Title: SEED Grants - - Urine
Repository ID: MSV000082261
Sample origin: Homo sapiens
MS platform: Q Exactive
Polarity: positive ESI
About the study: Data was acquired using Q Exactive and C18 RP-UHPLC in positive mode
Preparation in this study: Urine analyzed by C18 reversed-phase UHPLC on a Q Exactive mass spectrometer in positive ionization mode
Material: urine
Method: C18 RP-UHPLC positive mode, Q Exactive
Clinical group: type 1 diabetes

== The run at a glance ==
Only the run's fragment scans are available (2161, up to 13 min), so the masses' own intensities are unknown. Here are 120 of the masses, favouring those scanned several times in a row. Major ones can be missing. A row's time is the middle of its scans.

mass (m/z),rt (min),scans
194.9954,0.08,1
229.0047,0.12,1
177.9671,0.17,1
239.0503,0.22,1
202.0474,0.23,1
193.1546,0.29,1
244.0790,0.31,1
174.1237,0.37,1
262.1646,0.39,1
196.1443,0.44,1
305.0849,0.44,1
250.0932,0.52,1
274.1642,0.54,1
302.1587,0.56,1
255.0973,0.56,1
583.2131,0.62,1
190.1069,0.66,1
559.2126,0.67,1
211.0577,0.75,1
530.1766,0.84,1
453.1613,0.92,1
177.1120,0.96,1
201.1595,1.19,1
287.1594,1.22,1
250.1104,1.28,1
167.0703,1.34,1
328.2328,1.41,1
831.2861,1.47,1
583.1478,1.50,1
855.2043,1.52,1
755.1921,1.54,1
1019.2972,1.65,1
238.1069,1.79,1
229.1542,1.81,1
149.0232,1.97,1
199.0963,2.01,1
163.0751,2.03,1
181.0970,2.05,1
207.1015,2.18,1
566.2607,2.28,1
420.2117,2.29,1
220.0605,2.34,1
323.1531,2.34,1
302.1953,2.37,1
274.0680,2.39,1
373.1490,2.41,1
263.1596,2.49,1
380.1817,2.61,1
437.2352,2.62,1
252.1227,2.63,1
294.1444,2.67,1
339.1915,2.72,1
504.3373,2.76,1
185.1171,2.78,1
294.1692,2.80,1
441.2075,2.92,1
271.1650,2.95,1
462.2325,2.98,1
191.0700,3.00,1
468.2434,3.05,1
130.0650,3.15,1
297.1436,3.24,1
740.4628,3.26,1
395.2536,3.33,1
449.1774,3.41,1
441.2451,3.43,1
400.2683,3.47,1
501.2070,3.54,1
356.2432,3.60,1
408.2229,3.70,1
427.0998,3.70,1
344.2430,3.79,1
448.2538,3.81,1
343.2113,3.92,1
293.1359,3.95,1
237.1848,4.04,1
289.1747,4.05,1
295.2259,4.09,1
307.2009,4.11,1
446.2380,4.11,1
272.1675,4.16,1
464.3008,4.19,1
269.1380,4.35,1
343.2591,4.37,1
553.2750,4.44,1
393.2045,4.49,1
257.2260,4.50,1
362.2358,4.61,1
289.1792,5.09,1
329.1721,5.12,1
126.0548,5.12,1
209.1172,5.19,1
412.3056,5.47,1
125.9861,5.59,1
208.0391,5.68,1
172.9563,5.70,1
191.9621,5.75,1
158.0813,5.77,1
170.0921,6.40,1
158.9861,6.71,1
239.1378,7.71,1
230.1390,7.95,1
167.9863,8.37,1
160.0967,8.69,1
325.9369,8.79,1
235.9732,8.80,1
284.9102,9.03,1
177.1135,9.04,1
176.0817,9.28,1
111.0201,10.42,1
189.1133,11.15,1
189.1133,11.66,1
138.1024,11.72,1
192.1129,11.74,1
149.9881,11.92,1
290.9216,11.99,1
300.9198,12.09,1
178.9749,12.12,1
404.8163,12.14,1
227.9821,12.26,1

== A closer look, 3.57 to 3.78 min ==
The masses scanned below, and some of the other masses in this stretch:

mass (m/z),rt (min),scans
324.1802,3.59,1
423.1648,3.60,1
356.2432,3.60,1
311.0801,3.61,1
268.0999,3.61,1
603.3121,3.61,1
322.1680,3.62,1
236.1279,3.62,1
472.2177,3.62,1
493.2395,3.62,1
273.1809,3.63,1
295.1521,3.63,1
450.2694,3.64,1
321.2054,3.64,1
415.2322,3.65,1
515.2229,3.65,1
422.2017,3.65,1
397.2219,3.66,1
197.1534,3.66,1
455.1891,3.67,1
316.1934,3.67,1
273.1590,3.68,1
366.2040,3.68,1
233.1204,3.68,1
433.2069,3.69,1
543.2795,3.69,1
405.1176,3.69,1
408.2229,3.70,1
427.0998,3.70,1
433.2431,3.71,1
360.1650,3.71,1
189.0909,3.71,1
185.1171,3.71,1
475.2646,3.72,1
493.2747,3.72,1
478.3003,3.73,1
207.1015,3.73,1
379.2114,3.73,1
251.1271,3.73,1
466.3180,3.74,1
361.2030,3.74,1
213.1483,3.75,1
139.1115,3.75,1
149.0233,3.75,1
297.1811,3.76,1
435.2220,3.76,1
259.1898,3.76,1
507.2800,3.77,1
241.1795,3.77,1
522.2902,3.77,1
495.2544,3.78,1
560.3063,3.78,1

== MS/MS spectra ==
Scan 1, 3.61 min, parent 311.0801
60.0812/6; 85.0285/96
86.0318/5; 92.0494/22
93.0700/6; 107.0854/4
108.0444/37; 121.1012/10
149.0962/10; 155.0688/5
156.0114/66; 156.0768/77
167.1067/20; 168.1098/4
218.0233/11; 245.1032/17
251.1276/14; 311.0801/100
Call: [M+H]+ of C12H14N4O4S; best candidate, uncertain: Sulfadimethoxine, COc1cc(NS(=O)(=O)c2ccc(N)cc2)nc(OC)n1. (p = 0.59).
Annotated peaks: 311.0801 precursor | 245.1032 C12H13N4O2+ (H2O2S lost) | 218.0233 C6H8N3O4S+ (C6H7N lost) | 167.1067 C10H15O2+ | 156.0768 C6H10N3O2+ | 156.0114 C6H6NO2S+ | 149.0962 C10H13O+ | 121.1012 C9H13+ | 108.0444 C6H6NO+ | 107.0854 C8H11+ | 93.0700 C7H9+ | 92.0494 C6H6N+ | 85.0285 C4H5O2+ | 60.0812 C3H10N+
Ranked candidates for C12H14N4O4S [M+H]+: Sulfadimethoxine, COc1cc(NS(=O)(=O)c2ccc(N)cc2)nc(OC)n1, p=0.59 | sulphamoprine, COc1cc(OC)nc(NS(=O)(=O)c2ccc(N)cc2)n1, p=0.15 | Sulfadoxine, COc1ncnc(NS(=O)(=O)c2ccc(N)cc2)c1OC, p=0.10 | something else, p=0.16

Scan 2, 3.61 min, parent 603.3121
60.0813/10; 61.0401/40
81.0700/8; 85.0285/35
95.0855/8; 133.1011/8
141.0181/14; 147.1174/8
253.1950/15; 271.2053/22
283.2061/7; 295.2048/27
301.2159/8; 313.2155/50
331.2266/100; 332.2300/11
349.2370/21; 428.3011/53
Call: Fragments with one fitting formula: 147.1174 C11H15+, 133.1011 C10H13+, 95.0855 C7H11+, 85.0285 C4H5O2+, 81.0700 C6H9+, 60.0813 C3H10N+. Commonly read as 85.0285 (the acylcarnitine marker), though other structures fit. Tentative formulas, best first: C28H47N2O12+, score 0.43. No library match.

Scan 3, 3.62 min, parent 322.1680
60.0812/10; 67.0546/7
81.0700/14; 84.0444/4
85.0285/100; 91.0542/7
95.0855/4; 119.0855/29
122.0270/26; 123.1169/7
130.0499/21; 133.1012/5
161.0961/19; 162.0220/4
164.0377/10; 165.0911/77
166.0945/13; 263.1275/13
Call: Ion C14H28NO5S+, likely [M+H]+ of C14H27NO5S; structure open. (p = 0.88). Likely class: Carboxylic acids and derivatives. This scan alone may not settle the call.
Annotated peaks: 165.0911 C10H13O2+ | 164.0377 C5H10NO3S+ | 162.0220 C5H8NO3S+ | 161.0961 C11H13O+ | 133.1012 C10H13+ | 130.0499 C5H8NO3+ | 123.1169 C9H15+ | 122.0270 C3H8NO2S+ | 119.0855 C9H11+ | 91.0542 C7H7+ | 85.0285 C4H5O2+ | 84.0444 C4H6NO+ | 81.0700 C6H9+ | 67.0546 C5H7+ | 60.0812 C3H10N+
Ranked candidates for C14H27NO5S [M+H]+: CCCCCC(O)C(CCO)SCC(NC(C)=O)C(=O)O, p=0.18 | something else, p=0.82

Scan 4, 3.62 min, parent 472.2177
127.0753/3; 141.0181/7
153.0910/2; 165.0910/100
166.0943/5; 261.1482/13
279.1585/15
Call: [M+NH4]+ of C22H30O10; probably alpha-CEHC glucuronide, Cc1c(C)c2c(c(C)c1OC1OC(C(=O)O)C(O)C(O)C1O)CCC(C)(CCC(=O)O)O2 or a near isomer. (p = 0.86). Likely class: Organooxygen compounds.
Annotated peaks: 279.1585 C16H23O4+ | 261.1482 C16H21O3+ | 165.0910 C10H13O2+ | 141.0181 C6H5O4+
Ranked candidates for C22H30O10 [M+NH4]+: alpha-CEHC glucuronide, Cc1c(C)c2c(c(C)c1OC1OC(C(=O)O)C(O)C(O)C1O)CCC(C)(CCC(=O)O)O2, p=0.36 | something else, p=0.64

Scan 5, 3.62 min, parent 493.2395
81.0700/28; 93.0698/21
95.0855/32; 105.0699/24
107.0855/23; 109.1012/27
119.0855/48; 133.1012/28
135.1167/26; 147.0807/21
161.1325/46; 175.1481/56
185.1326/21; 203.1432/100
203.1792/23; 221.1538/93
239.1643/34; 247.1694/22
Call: Fragments with one fitting formula: 161.1325 C12H17+, 135.1167 C10H15+, 133.1012 C10H13+, 119.0855 C9H11+, 109.1012 C8H13+, 107.0855 C8H11+, 105.0699 C8H9+, 95.0855 C7H11+, 93.0698 C7H9+, 81.0700 C6H9+. Tentative formulas, best first: C21H37N2O11+, score 0.43. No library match.

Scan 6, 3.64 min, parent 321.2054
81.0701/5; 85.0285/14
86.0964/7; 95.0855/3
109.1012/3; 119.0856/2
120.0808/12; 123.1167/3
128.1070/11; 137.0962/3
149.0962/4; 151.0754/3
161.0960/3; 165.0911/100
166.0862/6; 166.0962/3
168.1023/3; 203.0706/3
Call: Fragments with one fitting formula: 128.1070 C7H14NO+, 120.0808 C8H10N+, 86.0964 C5H12N+, 85.0285 C4H5O2+. No confident formula. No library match.

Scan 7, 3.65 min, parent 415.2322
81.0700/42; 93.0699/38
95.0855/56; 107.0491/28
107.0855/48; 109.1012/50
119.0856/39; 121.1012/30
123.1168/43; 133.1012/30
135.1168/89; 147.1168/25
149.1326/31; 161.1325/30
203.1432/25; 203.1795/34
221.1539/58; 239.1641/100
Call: The ion is C21H35O8+. (p = 0.99).
Annotated peaks: 239.1641 C14H23O3+ | 221.1539 C14H21O2+ | 203.1795 C15H23+ | 203.1432 C14H19O+ | 161.1325 C12H17+ | 149.1326 C11H17+ | 147.1168 C11H15+ | 135.1168 C10H15+ | 133.1012 C10H13+ | 123.1168 C9H15+ | 121.1012 C9H13+ | 119.0856 C9H11+ | 109.1012 C8H13+ | 107.0855 C8H11+ | 107.0491 C7H7O+ | 95.0855 C7H11+ | 93.0699 C7H9+ | 81.0700 C6H9+

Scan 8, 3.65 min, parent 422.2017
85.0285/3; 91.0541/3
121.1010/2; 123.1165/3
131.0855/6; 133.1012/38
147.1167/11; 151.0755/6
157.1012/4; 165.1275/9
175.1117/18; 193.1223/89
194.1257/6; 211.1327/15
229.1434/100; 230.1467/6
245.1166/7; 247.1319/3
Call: Ion C18H32NO10+, likely [M+NH4]+ of C18H28O10; structure open. (p = 0.98).
Annotated peaks: 245.1166 C15H17O3+ | 229.1434 C12H21O4+ | 211.1327 C12H19O3+ | 193.1223 C12H17O2+ | 175.1117 C12H15O+ | 165.1275 C11H17O+ | 157.1012 C12H13+ | 151.0755 C9H11O2+ | 147.1167 C11H15+ | 133.1012 C10H13+ | 131.0855 C10H11+

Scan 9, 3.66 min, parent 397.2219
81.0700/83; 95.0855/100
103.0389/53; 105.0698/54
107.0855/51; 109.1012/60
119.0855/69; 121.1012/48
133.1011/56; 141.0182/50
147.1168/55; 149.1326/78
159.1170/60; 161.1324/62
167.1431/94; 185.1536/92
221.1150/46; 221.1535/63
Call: Tentative composition C21H33O7+. (p = 0.61).
Annotated peaks: 221.1535 C14H21O2+ | 185.1536 C11H21O2+ | 167.1431 C11H19O+ | 161.1324 C12H17+ | 159.1170 C12H15+ | 149.1326 C11H17+ | 147.1168 C11H15+ | 141.0182 C6H5O4+ | 133.1011 C10H13+ | 121.1012 C9H13+ | 119.0855 C9H11+ | 109.1012 C8H13+ | 107.0855 C8H11+ | 105.0698 C8H9+ | 103.0389 C4H7O3+ | 95.0855 C7H11+ | 81.0700 C6H9+

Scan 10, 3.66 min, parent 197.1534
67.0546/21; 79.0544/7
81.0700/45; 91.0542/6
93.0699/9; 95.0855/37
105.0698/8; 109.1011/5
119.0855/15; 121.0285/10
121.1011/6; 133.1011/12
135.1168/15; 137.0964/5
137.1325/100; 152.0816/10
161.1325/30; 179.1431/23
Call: The ion is C12H21O2+. (p = 1.00).
Annotated peaks: 179.1431 C12H19O+ (H2O lost) | 161.1325 C12H17+ (2 H2O lost) | 137.1325 C10H17+ (C2H4O2 lost) | 137.0964 C9H13O+ (C3H8O lost) | 135.1168 C10H15+ (C2H6O2 lost) | 133.1011 C10H13+ | 121.1011 C9H13+ (C3H8O2 lost) | 119.0855 C9H11+ | 109.1011 C8H13+ (C4H8O2 lost) | 105.0698 C8H9+ | 95.0855 C7H11+ | 93.0699 C7H9+ | 91.0542 C7H7+ | 81.0700 C6H9+ | 79.0544 C6H7+ | 67.0546 C5H7+

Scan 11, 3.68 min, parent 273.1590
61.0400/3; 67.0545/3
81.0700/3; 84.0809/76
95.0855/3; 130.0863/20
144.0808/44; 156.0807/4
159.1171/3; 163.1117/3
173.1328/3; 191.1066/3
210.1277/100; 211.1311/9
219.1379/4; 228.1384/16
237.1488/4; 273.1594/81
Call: Ion C16H21N2O2+, likely [M+H]+ of C16H20N2O2; structure open. (p = 0.92). Likely class: Carboxylic acids and derivatives.
Annotated peaks: 273.1594 precursor | 228.1384 C15H18NO+ (CH3NO lost) | 219.1379 C14H19O2+ (C2H2N2 lost) | 210.1277 C15H16N+ (CH5NO2 lost) | 144.0808 C10H10N+ | 130.0863 C6H12NO2+ | 84.0809 C5H10N+

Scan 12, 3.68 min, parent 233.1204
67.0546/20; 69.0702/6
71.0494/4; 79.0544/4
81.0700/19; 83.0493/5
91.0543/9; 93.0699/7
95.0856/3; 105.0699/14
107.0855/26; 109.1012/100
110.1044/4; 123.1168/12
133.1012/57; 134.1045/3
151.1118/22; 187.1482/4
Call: Level 4: C11H21O3S+.
Annotated peaks: 151.1118 C10H15O+ | 133.1012 C10H13+ | 123.1168 C9H15+ | 109.1012 C8H13+ | 107.0855 C8H11+ | 105.0699 C8H9+ | 93.0699 C7H9+ | 91.0543 C7H7+ | 83.0493 C5H7O+ | 81.0700 C6H9+ | 79.0544 C6H7+ | 71.0494 C4H7O+ | 69.0702 C5H9+ | 67.0546 C5H7+

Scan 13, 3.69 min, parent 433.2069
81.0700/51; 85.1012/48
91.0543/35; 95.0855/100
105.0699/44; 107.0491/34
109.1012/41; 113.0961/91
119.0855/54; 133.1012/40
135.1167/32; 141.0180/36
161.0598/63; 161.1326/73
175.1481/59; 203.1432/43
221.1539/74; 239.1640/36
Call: Ion C20H33O10+, likely [M+H]+ of C20H32O10; structure open. (p = 0.84).
Annotated peaks: 239.1640 C14H23O3+ | 221.1539 C14H21O2+ | 203.1432 C14H19O+ | 175.1481 C13H19+ | 161.1326 C12H17+ | 161.0598 C10H9O2+ | 141.0180 C6H5O4+ | 135.1167 C10H15+ | 133.1012 C10H13+ | 119.0855 C9H11+ | 113.0961 C7H13O+ | 109.1012 C8H13+ | 107.0491 C7H7O+ | 105.0699 C8H9+ | 95.0855 C7H11+ | 91.0543 C7H7+ | 85.1012 C6H13+ | 81.0700 C6H9+

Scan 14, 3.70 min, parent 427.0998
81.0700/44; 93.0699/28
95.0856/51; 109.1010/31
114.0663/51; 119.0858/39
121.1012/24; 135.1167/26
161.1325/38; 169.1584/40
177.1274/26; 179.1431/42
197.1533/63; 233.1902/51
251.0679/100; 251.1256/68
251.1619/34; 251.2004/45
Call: Ion C20H20NaO9+, likely [M+Na]+ of C20H20O9; structure open. (p = 0.95).
Annotated peaks: 251.0679 C14H12NaO3+ | 177.1274 C12H17O+ | 161.1325 C12H17+ | 135.1167 C10H15+ | 121.1012 C9H13+ | 119.0858 C9H11+ | 109.1010 C8H13+ | 95.0856 C7H11+ | 93.0699 C7H9+ | 81.0700 C6H9+
Ranked candidates for C20H20O9 [M+Na]+: Resveratrol-3-O-glucuronide, O=C(O)C1OC(Oc2cc(O)cc(C=Cc3ccc(O)cc3)c2)C(O)C(O)C1O, p=0.08 | Resveratrol 4'-O-glucuronide, O=C(O)C1OC(Oc2ccc(C=Cc3cc(O)cc(O)c3)cc2)C(O)C(O)C1O, p=0.05 | something else, p=0.87

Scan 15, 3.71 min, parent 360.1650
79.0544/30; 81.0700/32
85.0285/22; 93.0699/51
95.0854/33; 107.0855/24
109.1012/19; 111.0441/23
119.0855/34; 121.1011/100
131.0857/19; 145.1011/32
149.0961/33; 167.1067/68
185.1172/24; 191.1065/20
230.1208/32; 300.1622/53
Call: Ion C16H26NO8+, likely [M+NH4]+ of C16H22O8; structure open. (p = 0.94).
Annotated peaks: 191.1065 C12H15O2+ | 185.1172 C10H17O3+ | 167.1067 C10H15O2+ | 149.0961 C10H13O+ | 145.1011 C11H13+ | 131.0857 C10H11+ | 121.1011 C9H13+ | 119.0855 C9H11+ | 111.0441 C6H7O2+ | 109.1012 C8H13+ | 107.0855 C8H11+ | 95.0854 C7H11+ | 93.0699 C7H9+ | 85.0285 C4H5O2+ | 81.0700 C6H9+ | 79.0544 C6H7+

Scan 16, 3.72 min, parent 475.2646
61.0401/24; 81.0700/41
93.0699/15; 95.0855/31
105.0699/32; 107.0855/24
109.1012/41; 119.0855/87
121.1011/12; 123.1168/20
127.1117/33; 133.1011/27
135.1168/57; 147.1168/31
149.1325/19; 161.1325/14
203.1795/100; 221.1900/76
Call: Tentative formulas, best first: C22H39N2O9+, score 0.61. If C22H39N2O9+: fragments: 221.1900 C15H25O+, 203.1795 C15H23+, 161.1325 C12H17+, 149.1325 C11H17+, 147.1168 C11H15+, 135.1168 C10H15+, 133.1011 C10H13+, 127.1117 C8H15O+, 123.1168 C9H15+, 121.1011 C9H13+, 119.0855 C9H11+, 109.1012 C8H13+, 107.0855 C8H11+, 105.0699 C8H9+, 95.0855 C7H11+, 93.0699 C7H9+, 81.0700 C6H9+. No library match.

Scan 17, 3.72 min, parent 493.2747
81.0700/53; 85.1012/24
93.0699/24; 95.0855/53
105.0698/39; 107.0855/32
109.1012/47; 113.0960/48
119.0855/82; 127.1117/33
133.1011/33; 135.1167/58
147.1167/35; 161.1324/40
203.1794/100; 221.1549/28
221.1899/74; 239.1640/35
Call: Tentative formulas, best first: C22H41N2O10+, score 0.69. If C22H41N2O10+: fragments: 239.1640 C14H23O3+, 221.1899 C15H25O+, 203.1794 C15H23+, 161.1324 C12H17+, 147.1167 C11H15+, 135.1167 C10H15+, 133.1011 C10H13+, 127.1117 C8H15O+, 119.0855 C9H11+, 113.0960 C7H13O+, 109.1012 C8H13+, 107.0855 C8H11+, 105.0698 C8H9+, 95.0855 C7H11+, 93.0699 C7H9+, 85.1012 C6H13+, 81.0700 C6H9+. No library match.

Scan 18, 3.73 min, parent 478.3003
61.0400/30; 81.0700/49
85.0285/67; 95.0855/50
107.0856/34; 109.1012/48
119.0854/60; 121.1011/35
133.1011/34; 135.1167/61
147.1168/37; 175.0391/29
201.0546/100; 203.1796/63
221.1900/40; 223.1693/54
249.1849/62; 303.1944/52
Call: Fragments with one fitting formula: 147.1168 C11H15+, 135.1167 C10H15+, 133.1011 C10H13+, 121.1011 C9H13+, 119.0854 C9H11+, 109.1012 C8H13+, 107.0856 C8H11+, 95.0855 C7H11+, 85.0285 C4H5O2+, 81.0700 C6H9+. No confident formula. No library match.

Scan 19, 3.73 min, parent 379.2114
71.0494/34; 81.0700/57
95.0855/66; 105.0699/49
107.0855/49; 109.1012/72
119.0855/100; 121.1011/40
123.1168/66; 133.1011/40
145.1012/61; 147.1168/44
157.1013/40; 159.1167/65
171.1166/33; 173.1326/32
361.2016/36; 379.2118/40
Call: The ion is C21H31O6+. (p = 1.00).
Annotated peaks: 379.2118 precursor | 361.2016 C21H29O5+ (H2O lost) | 173.1326 C13H17+ | 171.1166 C13H15+ | 159.1167 C12H15+ | 157.1013 C12H13+ | 147.1168 C11H15+ | 145.1012 C11H13+ | 133.1011 C10H13+ | 123.1168 C9H15+ | 121.1011 C9H13+ | 119.0855 C9H11+ | 109.1012 C8H13+ | 107.0855 C8H11+ | 105.0699 C8H9+ | 95.0855 C7H11+ | 81.0700 C6H9+ | 71.0494 C4H7O+

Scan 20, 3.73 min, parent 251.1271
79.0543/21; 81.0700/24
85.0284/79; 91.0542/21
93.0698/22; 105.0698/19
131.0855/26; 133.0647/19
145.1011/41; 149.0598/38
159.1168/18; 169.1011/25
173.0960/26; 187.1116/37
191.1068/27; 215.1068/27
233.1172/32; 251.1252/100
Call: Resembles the [M+H]+ spectrum of 3-methylidene-4-[(E)-3-methyl-4-(4-methyl-5-oxooxolan-2-yl)but-2-enyl]oxolan-2-one (C=C1C(=O)OCC1CC=C(C)CC1CC(C)C(=O)O1, m/z 265.1434); the precursor differs by -CH2. (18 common, 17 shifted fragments) So [M+H]+ of C14H18O4. Treat the relationship as a lead only.
Annotated peaks: 251.1252 precursor | 215.1068 C14H15O2+ (2 H2O lost) | 187.1116 C13H15O+ (CH2O2 + H2O lost) | 173.0960 C12H13O+ (C2H6O3 lost) | 169.1011 C13H13+ | 159.1168 C12H15+ (C2H4O4 lost) | 149.0598 C9H9O2+ | 145.1011 C11H13+ | 133.0647 C9H9O+ | 131.0855 C10H11+ | 105.0698 C8H9+ | 93.0698 C7H9+ | 91.0542 C7H7+ | 85.0284 C4H5O2+ | 81.0700 C6H9+ | 79.0543 C6H7+

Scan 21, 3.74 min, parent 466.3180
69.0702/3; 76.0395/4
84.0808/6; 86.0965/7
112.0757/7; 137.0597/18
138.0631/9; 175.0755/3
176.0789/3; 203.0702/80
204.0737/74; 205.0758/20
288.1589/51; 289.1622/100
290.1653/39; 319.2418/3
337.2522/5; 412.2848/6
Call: Tentative composition C26H44NO6+. This scan alone may not settle the call.

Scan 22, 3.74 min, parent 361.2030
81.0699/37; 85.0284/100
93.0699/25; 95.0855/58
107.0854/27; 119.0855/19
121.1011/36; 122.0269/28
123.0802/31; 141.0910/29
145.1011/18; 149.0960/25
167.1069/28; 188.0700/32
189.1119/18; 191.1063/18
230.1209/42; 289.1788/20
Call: Tentative composition C18H31O7+. What was isolated is the M+2 isotope of that ion. (p = 0.60)

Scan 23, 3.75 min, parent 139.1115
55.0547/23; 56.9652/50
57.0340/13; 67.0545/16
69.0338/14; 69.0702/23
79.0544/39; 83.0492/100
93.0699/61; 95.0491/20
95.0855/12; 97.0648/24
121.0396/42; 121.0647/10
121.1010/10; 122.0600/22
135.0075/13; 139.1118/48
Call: Ion C9H15O+, likely [M+H]+ of C9H14O; structure open. (p = 0.79).
Annotated peaks: 139.1118 precursor | 121.1010 C9H13+ (H2O lost) | 97.0648 C6H9O+ (C3H6 lost) | 95.0855 C7H11+ (C2H4O lost) | 95.0491 C6H7O+ (C3H8 lost) | 93.0699 C7H9+ (C2H6O lost) | 83.0492 C5H7O+ (C4H8 lost) | 79.0544 C6H7+ (C3H8O lost) | 69.0702 C5H9+ (C4H6O lost) | 69.0338 C4H5O+ (C5H10 lost) | 67.0545 C5H7+ (C4H8O lost) | 57.0340 C3H5O+ (C6H10 lost) | 55.0547 C4H7+ (C5H8O lost)
Ranked candidates for C9H14O [M+H]+: 2,4-Nonadienal, CCCCC=CC=CC=O, p=0.42 | 2-pentylfuran, CCCCCc1ccco1, p=0.09 | something else, p=0.49

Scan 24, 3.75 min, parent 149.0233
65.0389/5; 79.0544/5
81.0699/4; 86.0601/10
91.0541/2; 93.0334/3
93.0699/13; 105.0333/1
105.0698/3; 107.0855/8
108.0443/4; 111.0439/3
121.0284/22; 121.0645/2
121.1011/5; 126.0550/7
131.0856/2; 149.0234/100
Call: The ion is C8H5O3+. Possibly formed in the source.

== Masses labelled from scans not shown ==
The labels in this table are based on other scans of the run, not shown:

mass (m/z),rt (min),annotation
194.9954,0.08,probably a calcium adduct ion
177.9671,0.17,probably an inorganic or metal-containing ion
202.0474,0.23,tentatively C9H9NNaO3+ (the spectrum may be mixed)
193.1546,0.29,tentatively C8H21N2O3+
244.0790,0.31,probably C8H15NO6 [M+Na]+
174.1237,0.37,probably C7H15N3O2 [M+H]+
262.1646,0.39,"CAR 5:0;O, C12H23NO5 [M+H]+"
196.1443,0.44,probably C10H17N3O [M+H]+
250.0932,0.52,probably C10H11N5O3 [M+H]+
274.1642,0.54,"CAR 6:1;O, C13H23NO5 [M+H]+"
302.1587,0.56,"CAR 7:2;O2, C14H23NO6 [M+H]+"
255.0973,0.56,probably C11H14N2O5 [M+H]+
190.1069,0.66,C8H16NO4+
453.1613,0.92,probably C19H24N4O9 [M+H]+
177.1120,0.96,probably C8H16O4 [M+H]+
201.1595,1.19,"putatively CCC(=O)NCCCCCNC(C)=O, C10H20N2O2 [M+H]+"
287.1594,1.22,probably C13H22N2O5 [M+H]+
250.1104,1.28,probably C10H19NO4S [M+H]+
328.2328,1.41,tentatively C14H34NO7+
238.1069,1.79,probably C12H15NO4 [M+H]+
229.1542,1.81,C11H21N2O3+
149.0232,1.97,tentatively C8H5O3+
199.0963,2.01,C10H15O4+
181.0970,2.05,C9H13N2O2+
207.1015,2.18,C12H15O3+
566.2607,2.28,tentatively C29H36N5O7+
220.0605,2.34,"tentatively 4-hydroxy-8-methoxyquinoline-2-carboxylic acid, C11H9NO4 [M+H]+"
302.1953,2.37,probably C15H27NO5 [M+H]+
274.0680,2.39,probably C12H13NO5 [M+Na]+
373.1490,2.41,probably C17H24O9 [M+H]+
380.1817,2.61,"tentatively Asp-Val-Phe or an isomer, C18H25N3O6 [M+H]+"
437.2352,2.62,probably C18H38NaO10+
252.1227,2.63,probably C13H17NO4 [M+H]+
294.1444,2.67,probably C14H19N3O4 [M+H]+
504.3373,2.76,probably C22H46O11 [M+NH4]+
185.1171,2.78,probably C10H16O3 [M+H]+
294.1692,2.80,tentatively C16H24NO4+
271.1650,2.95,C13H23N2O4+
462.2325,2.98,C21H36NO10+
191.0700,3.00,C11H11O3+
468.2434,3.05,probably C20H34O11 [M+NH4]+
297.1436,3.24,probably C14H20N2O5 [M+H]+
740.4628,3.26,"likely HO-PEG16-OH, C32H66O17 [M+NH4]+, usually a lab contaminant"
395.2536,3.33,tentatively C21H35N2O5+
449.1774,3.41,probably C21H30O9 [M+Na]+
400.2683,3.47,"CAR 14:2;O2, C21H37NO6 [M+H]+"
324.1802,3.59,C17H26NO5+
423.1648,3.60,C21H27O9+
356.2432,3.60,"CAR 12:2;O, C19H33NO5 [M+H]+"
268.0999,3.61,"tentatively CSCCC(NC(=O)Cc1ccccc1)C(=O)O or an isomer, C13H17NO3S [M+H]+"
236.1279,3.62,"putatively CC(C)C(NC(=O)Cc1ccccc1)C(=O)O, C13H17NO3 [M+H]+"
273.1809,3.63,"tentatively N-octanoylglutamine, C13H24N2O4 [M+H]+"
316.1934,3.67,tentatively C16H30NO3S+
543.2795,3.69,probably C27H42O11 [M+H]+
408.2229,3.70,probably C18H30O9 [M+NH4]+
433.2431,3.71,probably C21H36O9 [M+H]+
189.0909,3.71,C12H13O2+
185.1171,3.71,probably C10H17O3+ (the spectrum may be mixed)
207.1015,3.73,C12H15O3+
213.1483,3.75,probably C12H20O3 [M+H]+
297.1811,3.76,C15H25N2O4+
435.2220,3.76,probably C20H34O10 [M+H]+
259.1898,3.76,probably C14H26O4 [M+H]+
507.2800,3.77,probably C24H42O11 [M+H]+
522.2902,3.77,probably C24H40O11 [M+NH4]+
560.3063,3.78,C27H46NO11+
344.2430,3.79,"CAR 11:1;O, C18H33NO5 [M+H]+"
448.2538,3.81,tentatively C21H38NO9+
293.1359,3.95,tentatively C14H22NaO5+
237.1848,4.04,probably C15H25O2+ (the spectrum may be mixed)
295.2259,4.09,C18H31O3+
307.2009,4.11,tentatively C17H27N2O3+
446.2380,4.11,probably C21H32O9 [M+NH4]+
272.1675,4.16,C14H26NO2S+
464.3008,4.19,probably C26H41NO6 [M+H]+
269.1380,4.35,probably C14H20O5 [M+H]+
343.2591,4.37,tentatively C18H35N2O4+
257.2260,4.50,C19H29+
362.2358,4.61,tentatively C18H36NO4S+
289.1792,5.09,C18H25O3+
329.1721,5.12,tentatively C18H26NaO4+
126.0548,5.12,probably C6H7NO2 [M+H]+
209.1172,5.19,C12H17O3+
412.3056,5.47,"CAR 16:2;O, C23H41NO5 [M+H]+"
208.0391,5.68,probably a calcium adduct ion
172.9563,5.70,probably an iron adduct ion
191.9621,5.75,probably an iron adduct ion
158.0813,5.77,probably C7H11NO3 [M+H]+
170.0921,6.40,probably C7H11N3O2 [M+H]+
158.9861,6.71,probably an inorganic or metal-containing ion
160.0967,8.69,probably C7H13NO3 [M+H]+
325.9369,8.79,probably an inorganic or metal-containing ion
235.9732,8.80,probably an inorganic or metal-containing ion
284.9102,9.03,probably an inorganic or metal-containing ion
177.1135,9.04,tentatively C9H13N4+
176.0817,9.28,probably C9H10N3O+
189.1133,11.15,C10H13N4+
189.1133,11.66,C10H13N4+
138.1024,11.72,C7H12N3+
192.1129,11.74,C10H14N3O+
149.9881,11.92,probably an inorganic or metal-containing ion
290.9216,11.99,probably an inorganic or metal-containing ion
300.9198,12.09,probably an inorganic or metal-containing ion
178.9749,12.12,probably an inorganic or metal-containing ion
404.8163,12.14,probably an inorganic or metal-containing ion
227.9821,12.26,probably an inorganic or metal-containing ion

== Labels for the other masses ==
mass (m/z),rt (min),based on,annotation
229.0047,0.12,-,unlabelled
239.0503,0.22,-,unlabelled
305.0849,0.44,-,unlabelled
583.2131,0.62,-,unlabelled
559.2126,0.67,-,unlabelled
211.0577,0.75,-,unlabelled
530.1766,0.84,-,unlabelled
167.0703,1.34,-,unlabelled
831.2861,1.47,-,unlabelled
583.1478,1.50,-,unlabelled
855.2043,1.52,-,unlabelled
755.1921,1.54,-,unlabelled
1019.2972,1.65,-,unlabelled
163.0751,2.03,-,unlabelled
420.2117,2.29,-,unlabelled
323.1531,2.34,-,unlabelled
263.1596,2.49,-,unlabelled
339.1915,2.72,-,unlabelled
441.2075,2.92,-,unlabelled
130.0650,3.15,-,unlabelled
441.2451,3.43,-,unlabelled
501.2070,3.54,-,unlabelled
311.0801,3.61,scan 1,"tentatively Sulfadimethoxine, C12H14N4O4S [M+H]+, often an added standard"
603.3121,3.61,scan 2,unlabelled
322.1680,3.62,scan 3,probably C14H27NO5S [M+H]+
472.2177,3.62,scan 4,"likely alpha-CEHC glucuronide or an isomer, C22H30O10 [M+NH4]+"
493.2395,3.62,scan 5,unlabelled
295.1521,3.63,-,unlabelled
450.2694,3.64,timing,probably [M+NH4]+ of the molecule that gives 433.2431 (C21H36O9)
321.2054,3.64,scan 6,unlabelled
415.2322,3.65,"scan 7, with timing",probably [M+H-H2O]+ of the molecule that gives 433.2431 (C21H36O9)
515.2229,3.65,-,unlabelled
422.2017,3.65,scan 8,probably C18H28O10 [M+NH4]+
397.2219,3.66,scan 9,tentatively C21H33O7+
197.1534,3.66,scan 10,C12H21O2+
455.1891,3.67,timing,probably [M+Na]+ of the molecule that gives 433.2069 (C20H32O10)
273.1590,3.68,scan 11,probably C16H20N2O2 [M+H]+
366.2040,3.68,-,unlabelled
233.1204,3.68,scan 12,C11H21O3S+
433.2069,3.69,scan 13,probably C20H32O10 [M+H]+
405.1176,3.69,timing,probably [M+H]+ of the molecule that gives 427.0998 (C20H20O9)
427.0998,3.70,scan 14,probably C20H20O9 [M+Na]+
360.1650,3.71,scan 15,probably C16H22O8 [M+NH4]+
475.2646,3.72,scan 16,unlabelled
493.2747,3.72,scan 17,unlabelled
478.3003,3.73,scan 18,unlabelled
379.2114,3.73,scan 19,C21H31O6+
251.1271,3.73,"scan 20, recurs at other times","probably C14H18O4 [M+H]+ (perhaps background, or a peak's tail)"
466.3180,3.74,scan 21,tentatively C26H44NO6+
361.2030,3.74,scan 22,perhaps an isotope peak of C18H31O7+
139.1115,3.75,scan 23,probably C9H14O [M+H]+
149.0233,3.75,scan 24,probably C8H5O3+
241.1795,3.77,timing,probably [M+H-H2O]+ of the molecule that gives 259.1898 (C14H26O4)
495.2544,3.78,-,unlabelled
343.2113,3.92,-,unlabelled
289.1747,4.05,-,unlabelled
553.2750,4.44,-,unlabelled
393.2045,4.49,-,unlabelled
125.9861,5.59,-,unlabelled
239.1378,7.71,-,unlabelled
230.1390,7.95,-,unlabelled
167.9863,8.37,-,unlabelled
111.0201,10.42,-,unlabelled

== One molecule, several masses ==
- At 3.69 min, 2 masses probably come from one molecule, C20H32O10: 433.2069 [M+H]+ and 455.1891 [M+Na]+.
- At 3.70 min, 2 masses probably come from one molecule, C20H20O9: 427.0998 [M+Na]+ and 405.1176 [M+H]+.
- At 3.71 min, 3 masses probably come from one molecule, C21H36O9: 433.2431 [M+H]+, 450.2694 [M+NH4]+ and 415.2322 [M+H-H2O]+.
- At 3.76 min, 2 masses probably come from one molecule, C14H26O4: 259.1898 [M+H]+ and 241.1795 [M+H-H2O]+.